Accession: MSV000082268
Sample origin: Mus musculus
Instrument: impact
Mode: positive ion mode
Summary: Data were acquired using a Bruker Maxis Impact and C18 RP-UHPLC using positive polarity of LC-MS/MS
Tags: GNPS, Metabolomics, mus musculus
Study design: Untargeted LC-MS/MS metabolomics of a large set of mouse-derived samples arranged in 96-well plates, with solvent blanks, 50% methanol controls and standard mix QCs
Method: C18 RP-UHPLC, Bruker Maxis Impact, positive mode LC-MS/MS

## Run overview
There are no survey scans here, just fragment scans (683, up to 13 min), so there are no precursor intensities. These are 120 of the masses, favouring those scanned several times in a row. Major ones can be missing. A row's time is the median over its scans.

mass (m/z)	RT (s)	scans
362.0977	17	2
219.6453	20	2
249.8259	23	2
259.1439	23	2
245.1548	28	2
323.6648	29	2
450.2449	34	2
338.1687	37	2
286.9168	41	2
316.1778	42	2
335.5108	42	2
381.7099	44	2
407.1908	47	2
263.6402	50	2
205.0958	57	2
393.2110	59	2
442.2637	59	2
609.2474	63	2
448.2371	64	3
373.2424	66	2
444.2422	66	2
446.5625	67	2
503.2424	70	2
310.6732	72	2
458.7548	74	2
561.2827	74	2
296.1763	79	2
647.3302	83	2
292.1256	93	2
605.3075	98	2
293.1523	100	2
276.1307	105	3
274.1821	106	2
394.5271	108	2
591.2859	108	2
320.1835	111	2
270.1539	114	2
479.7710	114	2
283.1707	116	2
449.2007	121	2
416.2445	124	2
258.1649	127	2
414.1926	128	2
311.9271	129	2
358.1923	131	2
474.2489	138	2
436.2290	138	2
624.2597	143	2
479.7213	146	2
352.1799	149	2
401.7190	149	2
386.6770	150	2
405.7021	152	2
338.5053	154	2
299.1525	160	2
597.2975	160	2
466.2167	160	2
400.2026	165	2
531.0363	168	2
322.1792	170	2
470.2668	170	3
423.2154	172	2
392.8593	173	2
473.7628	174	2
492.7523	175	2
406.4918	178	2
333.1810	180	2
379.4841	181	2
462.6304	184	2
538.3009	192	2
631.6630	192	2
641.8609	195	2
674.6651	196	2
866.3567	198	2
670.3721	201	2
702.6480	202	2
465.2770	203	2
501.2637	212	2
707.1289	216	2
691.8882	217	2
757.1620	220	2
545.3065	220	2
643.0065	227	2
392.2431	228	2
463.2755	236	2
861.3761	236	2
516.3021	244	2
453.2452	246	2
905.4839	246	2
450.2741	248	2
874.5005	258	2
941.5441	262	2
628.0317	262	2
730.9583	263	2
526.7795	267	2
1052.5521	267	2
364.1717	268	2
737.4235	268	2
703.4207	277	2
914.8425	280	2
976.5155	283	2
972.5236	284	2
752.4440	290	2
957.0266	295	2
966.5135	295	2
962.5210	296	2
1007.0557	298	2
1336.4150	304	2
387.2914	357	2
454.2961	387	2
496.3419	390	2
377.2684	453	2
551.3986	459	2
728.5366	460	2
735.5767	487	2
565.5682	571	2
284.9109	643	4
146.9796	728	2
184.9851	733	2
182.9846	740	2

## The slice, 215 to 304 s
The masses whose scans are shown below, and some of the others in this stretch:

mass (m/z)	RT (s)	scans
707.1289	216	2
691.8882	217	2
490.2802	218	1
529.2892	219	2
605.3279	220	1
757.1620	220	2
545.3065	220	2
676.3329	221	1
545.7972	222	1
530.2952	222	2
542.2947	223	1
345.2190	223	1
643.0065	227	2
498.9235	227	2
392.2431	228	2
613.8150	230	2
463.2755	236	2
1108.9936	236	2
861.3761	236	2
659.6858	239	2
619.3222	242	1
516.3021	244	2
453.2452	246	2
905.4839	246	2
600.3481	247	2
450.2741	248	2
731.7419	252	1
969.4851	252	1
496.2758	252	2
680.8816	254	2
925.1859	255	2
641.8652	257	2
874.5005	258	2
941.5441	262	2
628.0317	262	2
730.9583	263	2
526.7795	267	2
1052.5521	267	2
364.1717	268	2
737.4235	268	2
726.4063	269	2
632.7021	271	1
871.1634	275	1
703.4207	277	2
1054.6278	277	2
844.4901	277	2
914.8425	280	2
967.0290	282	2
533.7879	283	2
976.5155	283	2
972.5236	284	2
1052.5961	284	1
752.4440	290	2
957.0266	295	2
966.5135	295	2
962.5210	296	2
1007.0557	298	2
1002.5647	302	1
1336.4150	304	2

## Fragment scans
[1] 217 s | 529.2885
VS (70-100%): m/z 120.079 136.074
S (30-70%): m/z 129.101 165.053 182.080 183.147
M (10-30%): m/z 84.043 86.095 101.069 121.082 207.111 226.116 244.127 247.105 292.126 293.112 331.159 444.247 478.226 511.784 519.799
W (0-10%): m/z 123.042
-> Small ions: 86.095 C5H12N+.

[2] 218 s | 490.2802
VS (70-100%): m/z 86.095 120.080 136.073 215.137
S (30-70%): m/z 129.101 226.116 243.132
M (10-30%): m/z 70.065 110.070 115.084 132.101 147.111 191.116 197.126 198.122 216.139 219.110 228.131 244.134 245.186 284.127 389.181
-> Small ions: 70.065 C4H8N+.

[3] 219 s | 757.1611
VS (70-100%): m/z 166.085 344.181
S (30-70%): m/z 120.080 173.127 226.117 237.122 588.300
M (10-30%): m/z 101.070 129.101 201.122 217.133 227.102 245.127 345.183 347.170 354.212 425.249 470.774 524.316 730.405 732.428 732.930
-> Small ions: 101.070 C4H9N2O+.

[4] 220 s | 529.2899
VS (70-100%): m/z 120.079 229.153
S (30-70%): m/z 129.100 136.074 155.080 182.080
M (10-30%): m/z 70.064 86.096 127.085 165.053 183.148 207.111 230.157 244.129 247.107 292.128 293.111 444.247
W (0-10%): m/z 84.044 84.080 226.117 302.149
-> Small ions: 86.096 C5H12N+, 84.080 C5H10N+, 84.044 C4H6NO+, 70.064 C4H8N+.

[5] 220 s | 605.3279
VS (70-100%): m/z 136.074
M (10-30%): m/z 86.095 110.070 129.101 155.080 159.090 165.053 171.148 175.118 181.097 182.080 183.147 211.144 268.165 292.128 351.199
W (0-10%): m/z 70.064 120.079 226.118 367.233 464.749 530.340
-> Small ions: 70.064 C4H8N+.

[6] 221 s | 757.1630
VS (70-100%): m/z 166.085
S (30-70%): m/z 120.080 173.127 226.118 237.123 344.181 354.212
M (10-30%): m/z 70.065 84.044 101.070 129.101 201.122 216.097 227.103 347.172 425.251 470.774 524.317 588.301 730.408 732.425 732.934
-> Small ions: 101.070 C4H9N2O+, 70.065 C4H8N+.

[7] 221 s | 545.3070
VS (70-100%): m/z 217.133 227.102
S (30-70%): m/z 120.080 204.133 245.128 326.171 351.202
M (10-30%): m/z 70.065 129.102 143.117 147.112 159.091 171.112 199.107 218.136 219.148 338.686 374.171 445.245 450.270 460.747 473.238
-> Tentative composition C27H41N6O6+. This scan alone may not settle the call.
Ranked candidates for C27H40N6O6 [M+H]+: CC(C)CC(NC(=O)C(NC(=O)C(CCC(N)=O)NC(=O)C(N)Cc1c[nH]c2ccccc12)C(C)C)C(=O)O (in silico), p=0.08; CCC(C)C(NC(=O)C(NC(=O)C(CCC(N)=O)NC(=O)C(N)Cc1c[nH]c2ccccc12)C(C)C)C(=O)O (in silico), p=0.04; none of these, p=0.88
Peaks: 70.065 C4H8N+; 147.112 C6H15N2O2+; 159.091 C10H11N2+; 171.112 C8H15N2O2+; 199.107 C9H15N2O3+; 204.133 C8H18N3O3+; 217.133 C13H17N2O+; 219.148 C13H19N2O+; 227.102 C10H15N2O4+; 245.128 C14H17N2O2+; 326.171 C15H24N3O5+; 351.202 C17H27N4O4+; 374.171 C19H24N3O5+; 445.245 C23H33N4O5+; 450.270 C22H36N5O5+ loss of C5H5NO; 473.238 C24H33N4O6+ loss of C3H8N2

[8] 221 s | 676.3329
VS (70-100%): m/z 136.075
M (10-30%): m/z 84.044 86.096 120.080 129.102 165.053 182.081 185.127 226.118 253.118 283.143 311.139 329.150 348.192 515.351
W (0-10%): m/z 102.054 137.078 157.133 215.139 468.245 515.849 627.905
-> Tentative composition C34H47N5NaO8+. Another ion of the same compound would help confirm this.
Peaks: 84.044 C4H6NO+; 86.096 C5H12N+; 102.054 C4H8NO2+; 136.075 C8H10NO+; 157.133 C8H17N2O+; 182.081 C9H12NO3+

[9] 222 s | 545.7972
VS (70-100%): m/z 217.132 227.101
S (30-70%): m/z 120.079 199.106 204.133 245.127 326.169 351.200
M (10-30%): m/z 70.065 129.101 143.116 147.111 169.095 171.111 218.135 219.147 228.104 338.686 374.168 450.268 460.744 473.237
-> Small ions: 70.065 C4H8N+.

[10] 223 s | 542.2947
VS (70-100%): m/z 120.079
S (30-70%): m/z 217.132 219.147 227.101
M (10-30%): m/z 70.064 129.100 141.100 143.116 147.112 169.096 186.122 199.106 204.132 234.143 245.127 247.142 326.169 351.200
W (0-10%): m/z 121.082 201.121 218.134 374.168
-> Small ions: 70.064 C4H8N+.

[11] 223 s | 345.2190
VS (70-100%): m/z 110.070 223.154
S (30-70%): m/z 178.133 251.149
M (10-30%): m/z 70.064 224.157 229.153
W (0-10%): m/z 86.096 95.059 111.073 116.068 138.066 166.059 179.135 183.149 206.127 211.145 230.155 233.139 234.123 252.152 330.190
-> Probably not a sample metabolite as such: magnesium adduct ion, MgC13H34N2O5Na+.

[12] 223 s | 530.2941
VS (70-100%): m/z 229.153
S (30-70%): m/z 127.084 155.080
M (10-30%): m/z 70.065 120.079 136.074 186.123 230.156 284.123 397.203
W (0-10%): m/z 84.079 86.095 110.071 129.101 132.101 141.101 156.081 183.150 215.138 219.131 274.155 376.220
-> Tentative composition C22H40N7O8+. This spectrum alone may not be enough to confirm it.
Peaks: 70.065 C4H8N+; 86.095 C5H12N+; 132.101 C6H14NO2+; 141.101 C7H13N2O+; 155.080 C5H9N5O+•; 183.150 C10H19N2O+; 186.123 C8H16N3O2+; 274.155 C15H20N3O2+; 397.203 C13H29N6O8+

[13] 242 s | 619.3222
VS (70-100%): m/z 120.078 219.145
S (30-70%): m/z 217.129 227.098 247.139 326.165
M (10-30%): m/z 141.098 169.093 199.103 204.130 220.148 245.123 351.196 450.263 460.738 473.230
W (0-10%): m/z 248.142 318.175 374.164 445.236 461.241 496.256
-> Tentative composition C33H43N6O6+.
Peaks: 199.103 C4H15N4O5+; 217.129 C8H17N4O3+; 219.145 C8H19N4O3+; 227.098 C5H15N4O6+; 245.123 C9H17N4O4+; 247.139 C9H19N4O4+; 326.165 C22H20N3+; 351.196 C23H27O3+

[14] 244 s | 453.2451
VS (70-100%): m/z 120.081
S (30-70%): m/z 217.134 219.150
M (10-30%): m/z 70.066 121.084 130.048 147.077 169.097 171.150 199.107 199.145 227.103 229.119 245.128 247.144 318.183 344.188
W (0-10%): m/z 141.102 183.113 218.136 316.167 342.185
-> Small ions: 171.150 C9H19N2O+, 70.066 C4H8N+.

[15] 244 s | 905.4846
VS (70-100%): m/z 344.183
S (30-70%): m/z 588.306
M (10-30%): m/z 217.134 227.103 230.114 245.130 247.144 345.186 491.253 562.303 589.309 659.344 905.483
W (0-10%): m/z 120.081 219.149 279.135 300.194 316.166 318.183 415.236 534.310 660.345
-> Tentatively CC(NC(=O)C(NC(=O)C(N)Cc1ccccc1)C(C)C)C(=O)N1CCCC1C(=O)NC(Cc1ccccc1)C(=O)N1CCCC1C(=O)NC(CCC(=O)O)C(=O)NC(C(=O)O)C(C)C or a related isomer (C46H64N8O11, [M+H]+). Class: Carboxylic acids and derivatives.
Peaks: 217.134 C13H17N2O+; 219.149 C13H19N2O+; 247.144 C14H19N2O2+; 316.166 C17H22N3O3+; 905.483 C46H65N8O11+ precursor

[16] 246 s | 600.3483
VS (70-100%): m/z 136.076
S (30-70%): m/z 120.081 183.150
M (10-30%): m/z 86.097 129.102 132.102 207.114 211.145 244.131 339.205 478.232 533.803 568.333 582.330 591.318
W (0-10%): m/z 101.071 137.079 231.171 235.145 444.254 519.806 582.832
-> Small ions: 101.071 C4H9N2O+, 86.097 C5H12N+.

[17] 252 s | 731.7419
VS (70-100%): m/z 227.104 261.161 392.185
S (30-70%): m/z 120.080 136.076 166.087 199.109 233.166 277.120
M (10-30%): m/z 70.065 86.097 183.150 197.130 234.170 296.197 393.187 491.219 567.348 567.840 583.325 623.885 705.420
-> Small ions: 136.076 C8H10NO+, 86.097 C5H12N+, 70.065 C4H8N+.

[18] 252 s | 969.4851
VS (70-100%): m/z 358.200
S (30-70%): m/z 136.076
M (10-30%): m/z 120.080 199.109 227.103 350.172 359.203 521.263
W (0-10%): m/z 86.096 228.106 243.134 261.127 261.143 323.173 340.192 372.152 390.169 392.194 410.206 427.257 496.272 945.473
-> Small ions: 136.076 C8H10NO+, 86.096 C5H12N+.

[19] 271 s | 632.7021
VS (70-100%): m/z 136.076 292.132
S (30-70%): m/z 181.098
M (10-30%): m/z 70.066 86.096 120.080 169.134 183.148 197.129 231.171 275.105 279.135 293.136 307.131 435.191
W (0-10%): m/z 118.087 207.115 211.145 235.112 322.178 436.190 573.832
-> Small ions: 169.134 C9H17N2O+, 118.087 C5H12NO2+, 86.096 C5H12N+, 70.066 C4H8N+.

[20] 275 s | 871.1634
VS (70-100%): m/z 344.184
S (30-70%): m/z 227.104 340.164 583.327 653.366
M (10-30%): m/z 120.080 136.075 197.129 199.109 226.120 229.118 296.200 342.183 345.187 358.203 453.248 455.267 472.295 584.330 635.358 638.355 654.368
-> Unassigned.

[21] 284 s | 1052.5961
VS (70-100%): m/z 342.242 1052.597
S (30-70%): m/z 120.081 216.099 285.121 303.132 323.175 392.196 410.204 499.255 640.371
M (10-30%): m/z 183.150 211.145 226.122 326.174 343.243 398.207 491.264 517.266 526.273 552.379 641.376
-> No annotation.

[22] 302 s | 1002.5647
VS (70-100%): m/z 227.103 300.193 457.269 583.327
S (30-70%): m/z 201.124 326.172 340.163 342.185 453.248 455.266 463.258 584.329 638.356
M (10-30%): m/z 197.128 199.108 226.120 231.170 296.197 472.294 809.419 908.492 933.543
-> No confident match or formula.

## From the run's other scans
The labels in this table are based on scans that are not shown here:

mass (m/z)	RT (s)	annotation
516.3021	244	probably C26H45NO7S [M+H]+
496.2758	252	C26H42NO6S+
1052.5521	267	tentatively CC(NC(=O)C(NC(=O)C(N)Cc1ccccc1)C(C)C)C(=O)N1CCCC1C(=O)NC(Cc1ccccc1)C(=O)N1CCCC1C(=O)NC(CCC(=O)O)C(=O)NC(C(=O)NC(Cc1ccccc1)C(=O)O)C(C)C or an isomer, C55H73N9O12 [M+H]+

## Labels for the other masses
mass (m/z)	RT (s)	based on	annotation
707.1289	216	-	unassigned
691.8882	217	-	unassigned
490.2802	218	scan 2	unassigned
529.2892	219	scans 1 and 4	unassigned
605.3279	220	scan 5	unassigned
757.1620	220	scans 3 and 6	unassigned
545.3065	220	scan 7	tentatively C27H41N6O6+
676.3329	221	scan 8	tentatively C34H47N5NaO8+
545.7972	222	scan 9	unassigned
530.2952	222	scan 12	tentatively C22H40N7O8+
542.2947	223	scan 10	unassigned
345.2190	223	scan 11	probably a magnesium adduct ion
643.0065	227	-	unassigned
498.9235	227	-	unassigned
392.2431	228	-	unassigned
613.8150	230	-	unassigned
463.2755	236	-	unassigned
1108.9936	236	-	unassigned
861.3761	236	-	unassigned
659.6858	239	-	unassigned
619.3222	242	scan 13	tentatively C33H43N6O6+
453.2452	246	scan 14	unassigned
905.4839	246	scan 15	tentatively CC(NC(=O)C(NC(=O)C(N)Cc1ccccc1)C(C)C)C(=O)N1CCCC1C(=O)NC(Cc1ccccc1)C(=O)N1CCCC1C(=O)NC(CCC(=O)O)C(=O)NC(C(=O)O)C(C)C or an isomer, C46H64N8O11 [M+H]+
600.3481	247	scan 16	unassigned
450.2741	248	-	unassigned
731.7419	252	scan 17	unassigned
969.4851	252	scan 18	unassigned
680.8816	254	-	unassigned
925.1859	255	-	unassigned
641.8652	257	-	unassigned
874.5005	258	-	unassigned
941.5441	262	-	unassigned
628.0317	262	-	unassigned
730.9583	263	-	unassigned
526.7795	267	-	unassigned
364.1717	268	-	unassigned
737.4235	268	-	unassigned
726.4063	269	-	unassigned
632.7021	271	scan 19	unassigned
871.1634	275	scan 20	unassigned
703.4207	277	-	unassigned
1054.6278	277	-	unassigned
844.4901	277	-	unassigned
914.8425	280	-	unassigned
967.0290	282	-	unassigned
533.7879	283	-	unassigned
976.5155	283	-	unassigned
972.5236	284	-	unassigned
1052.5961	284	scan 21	unassigned
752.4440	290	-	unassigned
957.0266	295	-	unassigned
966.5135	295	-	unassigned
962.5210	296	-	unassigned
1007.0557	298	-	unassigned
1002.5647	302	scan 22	unassigned
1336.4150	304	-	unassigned